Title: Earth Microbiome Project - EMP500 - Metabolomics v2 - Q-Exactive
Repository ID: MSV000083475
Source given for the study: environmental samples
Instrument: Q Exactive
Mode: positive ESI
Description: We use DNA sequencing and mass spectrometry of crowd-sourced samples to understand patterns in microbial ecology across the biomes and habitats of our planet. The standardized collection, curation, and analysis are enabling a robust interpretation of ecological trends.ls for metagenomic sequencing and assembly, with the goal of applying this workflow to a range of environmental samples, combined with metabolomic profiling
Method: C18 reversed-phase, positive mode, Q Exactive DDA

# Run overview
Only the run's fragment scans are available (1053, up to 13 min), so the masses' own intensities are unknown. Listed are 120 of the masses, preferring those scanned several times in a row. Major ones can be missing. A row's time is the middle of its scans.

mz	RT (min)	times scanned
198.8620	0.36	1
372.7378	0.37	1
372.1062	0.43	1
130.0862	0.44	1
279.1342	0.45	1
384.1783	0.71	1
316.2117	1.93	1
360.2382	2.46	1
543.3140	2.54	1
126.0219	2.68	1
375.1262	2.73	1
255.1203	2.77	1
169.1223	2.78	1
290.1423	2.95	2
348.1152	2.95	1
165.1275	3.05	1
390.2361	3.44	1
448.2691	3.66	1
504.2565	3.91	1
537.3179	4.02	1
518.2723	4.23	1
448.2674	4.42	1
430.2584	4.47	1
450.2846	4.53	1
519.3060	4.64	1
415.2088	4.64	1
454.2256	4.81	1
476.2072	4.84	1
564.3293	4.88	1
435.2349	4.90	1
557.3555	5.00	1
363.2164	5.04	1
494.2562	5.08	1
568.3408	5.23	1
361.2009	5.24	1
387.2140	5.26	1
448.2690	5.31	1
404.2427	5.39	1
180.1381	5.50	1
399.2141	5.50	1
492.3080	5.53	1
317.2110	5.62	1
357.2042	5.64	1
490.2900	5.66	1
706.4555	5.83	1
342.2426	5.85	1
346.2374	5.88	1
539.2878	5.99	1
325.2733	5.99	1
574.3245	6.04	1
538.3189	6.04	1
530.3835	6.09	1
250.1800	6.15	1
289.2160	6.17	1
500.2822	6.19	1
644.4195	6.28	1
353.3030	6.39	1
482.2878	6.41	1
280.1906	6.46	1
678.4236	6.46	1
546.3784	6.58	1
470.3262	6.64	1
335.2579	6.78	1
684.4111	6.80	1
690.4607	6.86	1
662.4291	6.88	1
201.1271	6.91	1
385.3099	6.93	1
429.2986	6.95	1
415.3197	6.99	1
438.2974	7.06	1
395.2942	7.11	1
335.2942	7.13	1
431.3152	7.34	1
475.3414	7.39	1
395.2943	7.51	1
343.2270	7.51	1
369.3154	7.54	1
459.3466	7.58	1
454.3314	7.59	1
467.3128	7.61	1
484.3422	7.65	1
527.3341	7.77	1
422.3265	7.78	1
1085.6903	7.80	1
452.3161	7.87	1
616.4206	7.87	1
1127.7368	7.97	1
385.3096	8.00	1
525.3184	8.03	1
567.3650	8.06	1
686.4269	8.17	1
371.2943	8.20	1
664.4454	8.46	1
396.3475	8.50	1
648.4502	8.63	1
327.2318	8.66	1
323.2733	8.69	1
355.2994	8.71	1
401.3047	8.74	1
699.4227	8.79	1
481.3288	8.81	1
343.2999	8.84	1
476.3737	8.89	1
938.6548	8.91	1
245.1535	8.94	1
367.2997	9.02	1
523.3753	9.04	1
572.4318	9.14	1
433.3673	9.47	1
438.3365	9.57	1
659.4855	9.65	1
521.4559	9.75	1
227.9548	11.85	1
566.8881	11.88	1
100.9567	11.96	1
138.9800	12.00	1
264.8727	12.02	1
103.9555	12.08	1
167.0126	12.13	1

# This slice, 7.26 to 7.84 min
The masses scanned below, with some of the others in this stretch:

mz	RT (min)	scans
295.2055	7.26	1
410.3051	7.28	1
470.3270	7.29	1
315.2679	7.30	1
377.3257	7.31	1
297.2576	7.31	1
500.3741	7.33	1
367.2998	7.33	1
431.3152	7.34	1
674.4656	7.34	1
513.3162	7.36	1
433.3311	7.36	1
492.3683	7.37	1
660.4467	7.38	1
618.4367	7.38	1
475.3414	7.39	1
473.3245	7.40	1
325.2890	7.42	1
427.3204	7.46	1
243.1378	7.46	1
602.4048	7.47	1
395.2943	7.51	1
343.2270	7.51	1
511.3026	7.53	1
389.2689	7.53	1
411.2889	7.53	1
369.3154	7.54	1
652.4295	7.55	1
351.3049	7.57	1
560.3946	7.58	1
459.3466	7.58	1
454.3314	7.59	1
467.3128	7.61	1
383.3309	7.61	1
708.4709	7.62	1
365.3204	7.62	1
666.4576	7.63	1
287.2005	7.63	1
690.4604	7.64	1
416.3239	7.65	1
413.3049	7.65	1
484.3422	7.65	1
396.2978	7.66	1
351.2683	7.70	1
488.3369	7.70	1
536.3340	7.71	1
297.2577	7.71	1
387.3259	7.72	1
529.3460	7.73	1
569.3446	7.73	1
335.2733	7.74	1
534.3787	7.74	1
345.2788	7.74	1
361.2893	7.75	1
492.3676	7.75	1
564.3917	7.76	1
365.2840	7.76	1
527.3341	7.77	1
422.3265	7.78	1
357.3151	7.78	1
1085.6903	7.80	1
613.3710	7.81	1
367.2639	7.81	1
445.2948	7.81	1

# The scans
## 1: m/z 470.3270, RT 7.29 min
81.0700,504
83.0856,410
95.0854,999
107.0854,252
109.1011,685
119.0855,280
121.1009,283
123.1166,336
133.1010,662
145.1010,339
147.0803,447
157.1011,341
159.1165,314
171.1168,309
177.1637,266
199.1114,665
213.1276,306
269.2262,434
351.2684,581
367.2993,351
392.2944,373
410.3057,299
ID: Ion formula probably C29H44NO4+.
Peaks:
  81.0700 C6H9+
  83.0856 C6H11+
  95.0854 C7H11+
  107.0854 C8H11+
  109.1011 C8H13+
  119.0855 C9H11+
  145.1010 C11H13+
  147.0803 C10H11O+
  157.1011 C12H13+
  159.1165 C12H15+
  171.1168 C13H15+
  177.1637 C13H21+
  199.1114 C14H15O+
  213.1276 C15H17O+
  269.2262 C20H29+
  351.2684 C25H35O+
  367.2993 C26H39O+
  392.2944 C27H38NO+
  410.3057 C27H40NO2+

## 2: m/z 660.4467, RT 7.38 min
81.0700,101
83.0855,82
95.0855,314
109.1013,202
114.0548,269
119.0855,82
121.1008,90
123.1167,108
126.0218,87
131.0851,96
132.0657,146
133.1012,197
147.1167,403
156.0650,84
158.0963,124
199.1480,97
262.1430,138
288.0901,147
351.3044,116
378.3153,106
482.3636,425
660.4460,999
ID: Likely formula C38H61NO8 ([M+H]+, ion C38H62NO8+).
Peaks:
  81.0700 C6H9+
  83.0855 C6H11+
  95.0855 C7H11+
  109.1013 C8H13+
  114.0548 C5H8NO2+
  119.0855 C9H11+
  131.0851 C10H11+
  132.0657 C5H10NO3+
  147.1167 C11H15+
  156.0650 C7H10NO3+
  158.0963 C11H12N+
  199.1480 C15H19+
  262.1430 C15H20NO3+
  351.3044 C26H39+
  378.3153 C27H40N+
  482.3636 C31H48NO3+
  660.4460 precursor

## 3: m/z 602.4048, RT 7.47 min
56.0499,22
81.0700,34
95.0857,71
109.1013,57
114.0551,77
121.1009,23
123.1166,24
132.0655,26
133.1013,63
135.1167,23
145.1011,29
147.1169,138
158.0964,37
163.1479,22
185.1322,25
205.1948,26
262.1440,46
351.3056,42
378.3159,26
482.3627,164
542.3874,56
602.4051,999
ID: Likely formula C35H55NO7 ([M+H]+, ion C35H56NO7+).
Peaks:
  56.0499 C3H6N+
  81.0700 C6H9+
  95.0857 C7H11+
  109.1013 C8H13+
  114.0551 C5H8NO2+
  132.0655 C5H10NO3+
  145.1011 C11H13+
  147.1169 C11H15+
  158.0964 C11H12N+
  163.1479 C12H19+
  185.1322 C14H17+
  205.1948 C15H25+
  262.1440 C15H20NO3+
  351.3056 C26H39+
  378.3159 C27H40N+
  482.3627 C31H48NO3+
  602.4051 precursor

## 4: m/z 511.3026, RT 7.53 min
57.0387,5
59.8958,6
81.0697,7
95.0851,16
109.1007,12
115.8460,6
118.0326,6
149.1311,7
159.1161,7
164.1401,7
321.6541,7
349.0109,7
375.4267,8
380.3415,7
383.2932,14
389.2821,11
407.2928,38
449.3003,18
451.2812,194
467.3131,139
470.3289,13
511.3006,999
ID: Ion formula C29H44NaO6+; adduct and structure open.
Peaks:
  95.0851 C7H11+
  109.1007 C8H13+
  389.2821 C26H38NaO+
  407.2928 C26H40NaO2+
  451.2812 C27H40NaO4+
  467.3131 C28H44NaO4+
  511.3006 precursor

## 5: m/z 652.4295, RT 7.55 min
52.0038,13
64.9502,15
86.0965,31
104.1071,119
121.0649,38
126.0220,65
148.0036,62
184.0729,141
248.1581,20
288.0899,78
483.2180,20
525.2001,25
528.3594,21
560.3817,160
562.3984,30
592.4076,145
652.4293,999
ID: Mass differences fit C2H4O2 to 592.4076. By mass alone: 121.0649 C8H9O+, 104.1071 C5H14NO+, 86.0965 C5H12N+. Often a marker: 104.1071 (choline); isomers are possible.

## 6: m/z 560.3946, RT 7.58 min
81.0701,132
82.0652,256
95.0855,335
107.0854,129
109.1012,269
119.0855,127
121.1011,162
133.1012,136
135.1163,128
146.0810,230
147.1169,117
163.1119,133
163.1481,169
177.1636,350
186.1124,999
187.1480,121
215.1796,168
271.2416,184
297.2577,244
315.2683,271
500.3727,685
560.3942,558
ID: Likely formula C33H53NO6 ([M+H]+, ion C33H54NO6+).
Peaks:
  81.0701 C6H9+
  82.0652 C5H8N+
  95.0855 C7H11+
  107.0854 C8H11+
  109.1012 C8H13+
  119.0855 C9H11+
  146.0810 C6H12NO3+
  147.1169 C11H15+
  163.1119 C11H15O+
  163.1481 C12H19+
  177.1636 C13H21+
  186.1124 C9H16NO3+
  187.1480 C14H19+
  215.1796 C16H23+
  271.2416 C20H31+
  297.2577 C22H33+
  315.2683 C22H35O+
  500.3727 C31H50NO4+
  560.3942 precursor

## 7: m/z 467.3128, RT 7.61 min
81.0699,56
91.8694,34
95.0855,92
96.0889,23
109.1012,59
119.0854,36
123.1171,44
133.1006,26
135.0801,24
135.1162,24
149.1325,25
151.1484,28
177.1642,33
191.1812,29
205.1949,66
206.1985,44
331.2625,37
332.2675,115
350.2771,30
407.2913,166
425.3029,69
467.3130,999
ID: Ion formula probably C28H44NaO4+. This ion alone may not settle the call.
Peaks:
  81.0699 C6H9+
  95.0855 C7H11+
  109.1012 C8H13+
  119.0854 C9H11+
  135.0801 C9H11O+
  149.1325 C11H17+
  151.1484 C11H19+
  177.1642 C13H21+
  205.1949 C15H25+
  331.2625 C22H35O2+
  407.2913 C26H40NaO2+
  425.3029 C26H42NaO3+
  467.3130 precursor

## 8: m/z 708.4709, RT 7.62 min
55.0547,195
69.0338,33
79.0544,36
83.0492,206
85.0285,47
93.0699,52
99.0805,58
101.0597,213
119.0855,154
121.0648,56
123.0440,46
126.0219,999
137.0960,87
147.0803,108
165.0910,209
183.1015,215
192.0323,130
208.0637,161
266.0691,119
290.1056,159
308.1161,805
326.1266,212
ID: Ion formula probably C36H70NO10S+.
Peaks:
  55.0547 C4H7+
  83.0492 C5H7O+
  85.0285 C4H5O2+
  93.0699 C7H9+
  99.0805 C6H11O+
  101.0597 C5H9O2+
  119.0855 C9H11+
  121.0648 C8H9O+
  123.0440 C7H7O2+
  126.0219 C2H8NO3S+
  137.0960 C9H13O+
  147.0803 C10H11O+
  165.0910 C10H13O2+
  183.1015 C10H15O3+
  192.0323 C6H10NO4S+
  208.0637 C7H14NO4S+
  266.0691 C9H16NO6S+
  290.1056 C12H20NO5S+
  308.1161 C12H22NO6S+
  326.1266 C12H24NO7S+

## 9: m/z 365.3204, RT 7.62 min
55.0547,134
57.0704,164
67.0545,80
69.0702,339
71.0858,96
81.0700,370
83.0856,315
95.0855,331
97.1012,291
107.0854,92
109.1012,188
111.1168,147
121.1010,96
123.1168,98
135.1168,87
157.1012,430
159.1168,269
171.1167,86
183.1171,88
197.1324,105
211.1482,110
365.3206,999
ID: Likely formula C27H44O2 ([M+H-2H2O]+, ion C27H41+).
Peaks:
  55.0547 C4H7+
  57.0704 C4H9+
  67.0545 C5H7+
  69.0702 C5H9+
  71.0858 C5H11+
  81.0700 C6H9+
  83.0856 C6H11+
  95.0855 C7H11+
  97.1012 C7H13+
  107.0854 C8H11+
  109.1012 C8H13+
  111.1168 C8H15+
  157.1012 C12H13+
  159.1168 C12H15+
  171.1167 C13H15+
  183.1171 C14H15+
  197.1324 C15H17+
  211.1482 C16H19+
  365.3206 precursor

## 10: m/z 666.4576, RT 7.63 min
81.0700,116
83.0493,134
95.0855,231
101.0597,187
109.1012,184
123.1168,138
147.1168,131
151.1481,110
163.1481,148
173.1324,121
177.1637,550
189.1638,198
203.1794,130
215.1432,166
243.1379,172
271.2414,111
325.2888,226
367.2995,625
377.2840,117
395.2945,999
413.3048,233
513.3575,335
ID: Likely formula C37H60O9 ([M+NH4]+, ion C37H64NO9+).
Peaks:
  81.0700 C6H9+
  83.0493 C5H7O+
  95.0855 C7H11+
  101.0597 C5H9O2+
  109.1012 C8H13+
  147.1168 C11H15+
  151.1481 C11H19+
  163.1481 C12H19+
  173.1324 C13H17+
  177.1637 C13H21+
  189.1638 C14H21+
  203.1794 C15H23+
  215.1432 C15H19O+
  243.1379 C16H19O2+
  271.2414 C20H31+
  325.2888 C24H37+
  367.2995 C26H39O+
  413.3048 C27H41O3+

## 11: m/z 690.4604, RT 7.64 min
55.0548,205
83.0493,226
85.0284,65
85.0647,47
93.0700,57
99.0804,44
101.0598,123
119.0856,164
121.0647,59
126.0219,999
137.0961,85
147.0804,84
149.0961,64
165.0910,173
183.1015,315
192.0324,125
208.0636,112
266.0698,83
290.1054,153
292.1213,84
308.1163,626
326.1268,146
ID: Ion formula probably C36H68NO9S+. This ion alone may not settle the call.
Peaks:
  55.0548 C4H7+
  83.0493 C5H7O+
  85.0284 C4H5O2+
  85.0647 C5H9O+
  93.0700 C7H9+
  99.0804 C6H11O+
  101.0598 C5H9O2+
  119.0856 C9H11+
  121.0647 C8H9O+
  126.0219 C2H8NO3S+
  137.0961 C9H13O+
  147.0804 C10H11O+
  149.0961 C10H13O+
  165.0910 C10H13O2+
  183.1015 C10H15O3+
  192.0324 C6H10NO4S+
  208.0636 C7H14NO4S+
  266.0698 C9H16NO6S+
  290.1054 C12H20NO5S+
  292.1213 C12H22NO5S+
  308.1163 C12H22NO6S+
  326.1268 C12H24NO7S+

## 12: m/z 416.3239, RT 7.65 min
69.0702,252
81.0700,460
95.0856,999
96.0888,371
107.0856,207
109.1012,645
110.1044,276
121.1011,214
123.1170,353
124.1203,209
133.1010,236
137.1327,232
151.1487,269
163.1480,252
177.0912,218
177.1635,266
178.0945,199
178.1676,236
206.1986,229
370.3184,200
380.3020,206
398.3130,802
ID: Ion formula C27H43O3+; adduct and structure open. What was isolated is the M+1 isotope of that ion.

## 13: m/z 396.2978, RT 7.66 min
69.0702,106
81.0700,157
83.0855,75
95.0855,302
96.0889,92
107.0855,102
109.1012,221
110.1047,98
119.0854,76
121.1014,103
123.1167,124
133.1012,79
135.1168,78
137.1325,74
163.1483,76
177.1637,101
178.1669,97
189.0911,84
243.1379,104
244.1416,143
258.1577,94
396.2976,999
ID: By mass alone: 163.1483 C12H19+, 137.1325 C10H17+, 119.0854 C9H11+, 109.1012 C8H13+, 107.0855 C8H11+, 95.0855 C7H11+, 83.0855 C6H11+, 81.0700 C6H9+, 69.0702 C5H9+.

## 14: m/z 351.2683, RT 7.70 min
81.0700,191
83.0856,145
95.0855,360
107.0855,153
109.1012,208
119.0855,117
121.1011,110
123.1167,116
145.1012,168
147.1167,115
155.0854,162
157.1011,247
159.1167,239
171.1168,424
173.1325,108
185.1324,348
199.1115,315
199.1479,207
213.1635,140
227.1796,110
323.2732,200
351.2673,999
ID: Ion formula C25H35O+; adduct and structure open.
Peaks:
  81.0700 C6H9+
  83.0856 C6H11+
  95.0855 C7H11+
  107.0855 C8H11+
  109.1012 C8H13+
  119.0855 C9H11+
  145.1012 C11H13+
  147.1167 C11H15+
  155.0854 C12H11+
  157.1011 C12H13+
  159.1167 C12H15+
  171.1168 C13H15+
  173.1325 C13H17+
  185.1324 C14H17+
  199.1115 C14H15O+
  199.1479 C15H19+
  213.1635 C16H21+
  227.1796 C17H23+
  323.2732 C24H35+
  351.2673 precursor

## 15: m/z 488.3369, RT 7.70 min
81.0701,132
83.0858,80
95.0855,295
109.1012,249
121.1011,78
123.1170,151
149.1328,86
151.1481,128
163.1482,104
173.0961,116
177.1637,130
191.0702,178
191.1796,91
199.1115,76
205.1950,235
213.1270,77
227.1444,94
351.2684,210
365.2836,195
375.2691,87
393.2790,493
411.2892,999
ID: Ion formula C29H46NO5+; adduct and structure open.
Peaks:
  81.0701 C6H9+
  83.0858 C6H11+
  95.0855 C7H11+
  109.1012 C8H13+
  149.1328 C11H17+
  151.1481 C11H19+
  163.1482 C12H19+
  173.0961 C12H13O+
  177.1637 C13H21+
  191.0702 C11H11O3+
  191.1796 C14H23+
  199.1115 C14H15O+
  205.1950 C15H25+
  213.1270 C15H17O+
  351.2684 C25H35O+
  365.2836 C26H37O+
  375.2691 C27H35O+
  393.2790 C27H37O2+
  411.2892 C27H39O3+

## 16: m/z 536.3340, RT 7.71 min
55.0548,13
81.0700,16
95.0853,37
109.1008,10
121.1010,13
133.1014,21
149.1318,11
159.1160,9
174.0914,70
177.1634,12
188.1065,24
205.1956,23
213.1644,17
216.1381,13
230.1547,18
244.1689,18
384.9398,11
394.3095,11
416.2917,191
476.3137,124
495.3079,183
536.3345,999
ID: Likely formula C31H47NO5 ([M+Na]+, ion C31H47NNaO5+).
Structure candidates for C31H47NO5 [M+Na]+, most likely first:
  CCC1(C)CCCC2(C)C1CCC1(C)C2CC(OC(C)=O)C2(C)C3=C(C(C)NC3=O)C(OC(C)=O)CC12 (in silico): 0.12
  other: 0.88
Peaks:
  55.0548 C4H7+
  81.0700 C6H9+
  95.0853 C7H11+
  109.1008 C8H13+
  149.1318 C11H17+
  159.1160 C12H15+
  174.0914 C11H12NO+
  177.1634 C13H21+
  188.1065 C12H14NO+
  205.1956 C15H25+
  213.1644 C16H21+
  216.1381 C14H18NO+
  230.1547 C15H20NO+
  244.1689 C16H22NO+
  394.3095 C27H40NO+
  416.2917 C27H39NNaO+
  476.3137 C29H43NNaO3+
  495.3079 C29H44NaO5+
  536.3345 precursor

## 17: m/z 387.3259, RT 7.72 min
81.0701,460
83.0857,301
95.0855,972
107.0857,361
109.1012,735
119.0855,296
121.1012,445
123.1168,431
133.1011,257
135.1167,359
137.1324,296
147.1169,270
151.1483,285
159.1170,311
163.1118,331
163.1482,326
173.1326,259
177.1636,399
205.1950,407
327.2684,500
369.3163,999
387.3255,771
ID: Ion formula C26H43O2+; adduct and structure open.
Peaks:
  81.0701 C6H9+
  83.0857 C6H11+
  95.0855 C7H11+
  107.0857 C8H11+
  109.1012 C8H13+
  119.0855 C9H11+
  137.1324 C10H17+
  147.1169 C11H15+
  151.1483 C11H19+
  159.1170 C12H15+
  163.1118 C11H15O+
  163.1482 C12H19+
  173.1326 C13H17+
  177.1636 C13H21+
  205.1950 C15H25+
  327.2684 C23H35O+
  387.3255 precursor

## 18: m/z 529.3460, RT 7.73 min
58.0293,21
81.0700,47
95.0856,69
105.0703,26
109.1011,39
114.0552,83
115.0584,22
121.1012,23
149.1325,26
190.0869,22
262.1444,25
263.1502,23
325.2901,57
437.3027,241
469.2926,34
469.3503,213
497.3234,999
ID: By mass alone: 114.0552 C5H8NO2+, 95.0856 C7H11+.

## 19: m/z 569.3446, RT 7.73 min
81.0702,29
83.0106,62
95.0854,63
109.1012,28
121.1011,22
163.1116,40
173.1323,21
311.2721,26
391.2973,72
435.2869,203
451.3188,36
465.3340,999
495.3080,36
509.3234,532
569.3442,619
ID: Likely formula C32H50O7 ([M+Na]+, ion C32H50NaO7+).
Peaks:
  83.0106 C2H4NaO2+
  95.0854 C7H11+
  391.2973 C26H40NaO+
  435.2869 C27H40NaO3+
  465.3340 C29H46NaO3+
  509.3234 C30H46NaO5+
  569.3442 precursor

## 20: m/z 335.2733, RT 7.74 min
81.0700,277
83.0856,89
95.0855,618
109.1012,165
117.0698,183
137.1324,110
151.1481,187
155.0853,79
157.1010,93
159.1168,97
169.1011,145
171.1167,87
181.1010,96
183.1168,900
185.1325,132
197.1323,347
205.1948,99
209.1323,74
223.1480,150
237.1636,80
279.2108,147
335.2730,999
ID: Ion formula probably C25H35+.
Peaks:
  81.0700 C6H9+
  83.0856 C6H11+
  95.0855 C7H11+
  109.1012 C8H13+
  117.0698 C9H9+
  137.1324 C10H17+
  151.1481 C11H19+
  155.0853 C12H11+
  157.1010 C12H13+
  159.1168 C12H15+
  169.1011 C13H13+
  171.1167 C13H15+
  181.1010 C14H13+
  183.1168 C14H15+
  185.1325 C14H17+
  197.1323 C15H17+
  205.1948 C15H25+
  209.1323 C16H17+
  223.1480 C17H19+
  237.1636 C18H21+
  279.2108 C21H27+
  335.2730 precursor

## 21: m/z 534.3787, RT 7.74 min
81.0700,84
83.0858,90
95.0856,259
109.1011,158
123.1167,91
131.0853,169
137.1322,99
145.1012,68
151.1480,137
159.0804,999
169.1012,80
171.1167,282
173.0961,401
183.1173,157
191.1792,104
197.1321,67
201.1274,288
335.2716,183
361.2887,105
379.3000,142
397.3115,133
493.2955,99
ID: Likely formula C31H48O6 ([M+NH4]+, ion C31H52NO6+).
Peaks:
  81.0700 C6H9+
  83.0858 C6H11+
  95.0856 C7H11+
  109.1011 C8H13+
  131.0853 C10H11+
  137.1322 C10H17+
  145.1012 C11H13+
  151.1480 C11H19+
  159.0804 C11H11O+
  169.1012 C13H13+
  171.1167 C13H15+
  173.0961 C12H13O+
  183.1173 C14H15+
  191.1792 C14H23+
  197.1321 C15H17+
  201.1274 C14H17O+

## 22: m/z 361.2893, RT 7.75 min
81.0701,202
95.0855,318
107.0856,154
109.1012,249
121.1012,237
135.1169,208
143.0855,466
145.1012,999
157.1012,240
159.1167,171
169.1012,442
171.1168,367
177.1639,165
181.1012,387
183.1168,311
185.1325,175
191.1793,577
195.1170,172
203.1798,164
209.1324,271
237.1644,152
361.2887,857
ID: Ion formula probably C27H37+. This ion alone may not settle the call.
Peaks:
  81.0701 C6H9+
  95.0855 C7H11+
  107.0856 C8H11+
  109.1012 C8H13+
  143.0855 C11H11+
  145.1012 C11H13+
  157.1012 C12H13+
  159.1167 C12H15+
  169.1012 C13H13+
  171.1168 C13H15+
  177.1639 C13H21+
  181.1012 C14H13+
  183.1168 C14H15+
  185.1325 C14H17+
  191.1793 C14H23+
  195.1170 C15H15+
  203.1798 C15H23+
  209.1324 C16H17+
  237.1644 C18H21+
  361.2887 precursor

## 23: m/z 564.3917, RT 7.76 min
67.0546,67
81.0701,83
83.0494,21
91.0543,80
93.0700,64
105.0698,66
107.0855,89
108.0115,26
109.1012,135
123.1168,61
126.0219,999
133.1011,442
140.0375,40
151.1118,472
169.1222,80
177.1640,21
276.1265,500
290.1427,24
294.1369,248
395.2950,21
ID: By mass alone: 169.1222 C10H17O2+, 151.1118 C10H15O+, 109.1012 C8H13+, 107.0855 C8H11+, 105.0698 C8H9+, 93.0700 C7H9+, 91.0543 C7H7+, 81.0701 C6H9+, 67.0546 C5H7+. Formula candidates: C29H58NO7S+ 0.17.

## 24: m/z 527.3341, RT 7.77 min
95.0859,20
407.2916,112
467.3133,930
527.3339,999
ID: Likely formula C30H48O6 ([M+Na]+, ion C30H48NaO6+).
Structure candidates for C30H48O6 [M+Na]+, most likely first:
  CC(=O)OCCCC(C)C1CCC2C3CC(OC(C)=O)C4CC(OC(C)=O)CCC4(C)C3CCC12C: 0.15
  CCOC(=O)CCC(C)C1CCC2C3CC(OC(C)=O)C4CC(OC(C)=O)CCC4(C)C3CCC12C: 0.12
  CCOC(=O)CCC(C)C1CCC2C3C(OC(C)=O)CC4CC(OC(C)=O)CCC4(C)C3CCC12C: 0.04
  other: 0.69
Peaks:
  407.2916 C26H40NaO2+
  467.3133 C28H44NaO4+
  527.3339 precursor

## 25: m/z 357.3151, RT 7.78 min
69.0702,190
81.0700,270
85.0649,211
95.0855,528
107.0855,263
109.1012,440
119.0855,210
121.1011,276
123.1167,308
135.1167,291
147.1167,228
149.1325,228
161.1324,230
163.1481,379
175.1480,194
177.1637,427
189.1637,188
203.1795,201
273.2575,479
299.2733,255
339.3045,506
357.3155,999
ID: Ion formula C25H41O+; adduct and structure open.
Peaks:
  69.0702 C5H9+
  81.0700 C6H9+
  85.0649 C5H9O+
  95.0855 C7H11+
  107.0855 C8H11+
  109.1012 C8H13+
  119.0855 C9H11+
  147.1167 C11H15+
  149.1325 C11H17+
  161.1324 C12H17+
  163.1481 C12H19+
  175.1480 C13H19+
  177.1637 C13H21+
  189.1637 C14H21+
  203.1795 C15H23+
  273.2575 C20H33+
  299.2733 C22H35+
  339.3045 C25H39+
  357.3155 precursor

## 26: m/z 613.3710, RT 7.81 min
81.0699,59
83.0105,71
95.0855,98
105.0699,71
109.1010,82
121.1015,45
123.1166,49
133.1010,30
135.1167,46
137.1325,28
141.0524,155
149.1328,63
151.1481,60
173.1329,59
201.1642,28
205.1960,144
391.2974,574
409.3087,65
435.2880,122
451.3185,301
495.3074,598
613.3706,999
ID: Tentatively CCC(O)CC(=O)OC1CC2C3(C)CCC4C(C)(CC)CCCC4(C)C3CC(OC(C)=O)C2(C)C(C(=O)O)C1C(C)=O or a related isomer (C34H54O8, [M+Na]+).
Peaks:
  81.0699 C6H9+
  83.0105 C2H4NaO2+
  95.0855 C7H11+
  105.0699 C8H9+
  109.1010 C8H13+
  137.1325 C10H17+
  141.0524 C5H10NaO3+
  149.1328 C11H17+
  151.1481 C11H19+
  173.1329 C13H17+
  201.1642 C15H21+
  205.1960 C15H25+
  391.2974 C26H40NaO+
  409.3087 C26H42NaO2+
  435.2880 C27H40NaO3+
  451.3185 C28H44NaO3+
  495.3074 C29H44NaO5+
  613.3706 precursor

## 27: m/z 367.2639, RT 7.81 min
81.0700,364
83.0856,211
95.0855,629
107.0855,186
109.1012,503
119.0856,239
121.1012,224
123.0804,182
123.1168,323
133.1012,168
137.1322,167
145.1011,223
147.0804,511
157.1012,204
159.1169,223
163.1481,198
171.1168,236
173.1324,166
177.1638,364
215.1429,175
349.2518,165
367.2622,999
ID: Ion formula probably C25H35O2+.
Peaks:
  81.0700 C6H9+
  83.0856 C6H11+
  95.0855 C7H11+
  107.0855 C8H11+
  109.1012 C8H13+
  119.0856 C9H11+
  123.0804 C8H11O+
  137.1322 C10H17+
  145.1011 C11H13+
  147.0804 C10H11O+
  157.1012 C12H13+
  159.1169 C12H15+
  163.1481 C12H19+
  171.1168 C13H15+
  173.1324 C13H17+
  177.1638 C13H21+
  215.1429 C15H19O+
  349.2518 C25H33O+
  367.2622 precursor

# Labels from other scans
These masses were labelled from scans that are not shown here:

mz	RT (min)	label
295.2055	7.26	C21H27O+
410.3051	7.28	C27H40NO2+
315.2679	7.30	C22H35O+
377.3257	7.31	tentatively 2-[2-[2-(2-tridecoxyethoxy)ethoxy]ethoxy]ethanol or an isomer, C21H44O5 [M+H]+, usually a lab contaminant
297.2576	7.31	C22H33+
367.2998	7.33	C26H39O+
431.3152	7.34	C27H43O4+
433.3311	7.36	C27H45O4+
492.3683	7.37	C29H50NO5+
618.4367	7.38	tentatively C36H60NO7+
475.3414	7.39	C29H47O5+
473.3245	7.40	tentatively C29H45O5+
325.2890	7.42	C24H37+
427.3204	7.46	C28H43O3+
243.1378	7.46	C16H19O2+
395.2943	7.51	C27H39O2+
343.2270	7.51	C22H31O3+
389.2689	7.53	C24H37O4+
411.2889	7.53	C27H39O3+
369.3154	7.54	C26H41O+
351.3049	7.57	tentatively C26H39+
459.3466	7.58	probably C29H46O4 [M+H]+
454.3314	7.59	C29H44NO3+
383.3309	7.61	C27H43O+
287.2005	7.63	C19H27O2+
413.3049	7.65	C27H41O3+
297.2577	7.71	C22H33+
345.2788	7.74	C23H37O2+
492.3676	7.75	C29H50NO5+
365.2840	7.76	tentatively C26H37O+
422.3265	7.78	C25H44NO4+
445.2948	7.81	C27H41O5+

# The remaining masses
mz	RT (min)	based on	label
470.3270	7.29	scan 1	tentatively C29H44NO4+
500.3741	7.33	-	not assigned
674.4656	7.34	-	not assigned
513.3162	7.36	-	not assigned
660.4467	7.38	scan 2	probably C38H61NO8 [M+H]+
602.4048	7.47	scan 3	probably C35H55NO7 [M+H]+
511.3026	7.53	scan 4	C29H44NaO6+
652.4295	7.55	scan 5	not assigned
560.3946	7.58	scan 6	probably C33H53NO6 [M+H]+
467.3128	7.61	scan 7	tentatively C28H44NaO4+
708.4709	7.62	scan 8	tentatively C36H70NO10S+
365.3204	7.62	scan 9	probably C27H44O2 [M+H-2H2O]+
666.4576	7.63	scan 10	probably C37H60O9 [M+NH4]+
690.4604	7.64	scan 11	tentatively C36H68NO9S+
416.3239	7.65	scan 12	perhaps an isotope peak of C27H43O3+
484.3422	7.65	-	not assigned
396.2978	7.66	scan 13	not assigned
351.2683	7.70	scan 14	C25H35O+
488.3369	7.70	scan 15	C29H46NO5+
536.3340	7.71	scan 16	probably C31H47NO5 [M+Na]+
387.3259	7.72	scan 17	C26H43O2+
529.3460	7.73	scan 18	not assigned
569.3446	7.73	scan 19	probably C32H50O7 [M+Na]+
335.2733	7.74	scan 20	tentatively C25H35+
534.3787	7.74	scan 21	probably C31H48O6 [M+NH4]+
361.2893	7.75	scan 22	tentatively C27H37+
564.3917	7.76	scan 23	not assigned
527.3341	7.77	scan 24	probably C30H48O6 [M+Na]+
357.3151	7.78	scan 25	C25H41O+
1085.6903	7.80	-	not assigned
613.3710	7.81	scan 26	tentatively CCC(O)CC(=O)OC1CC2C3(C)CCC4C(C)(CC)CCCC4(C)C3CC(OC(C)=O)C2(C)C(C(=O)O)C1C(C)=O or an isomer, C34H54O8 [M+Na]+
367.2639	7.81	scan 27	tentatively C25H35O2+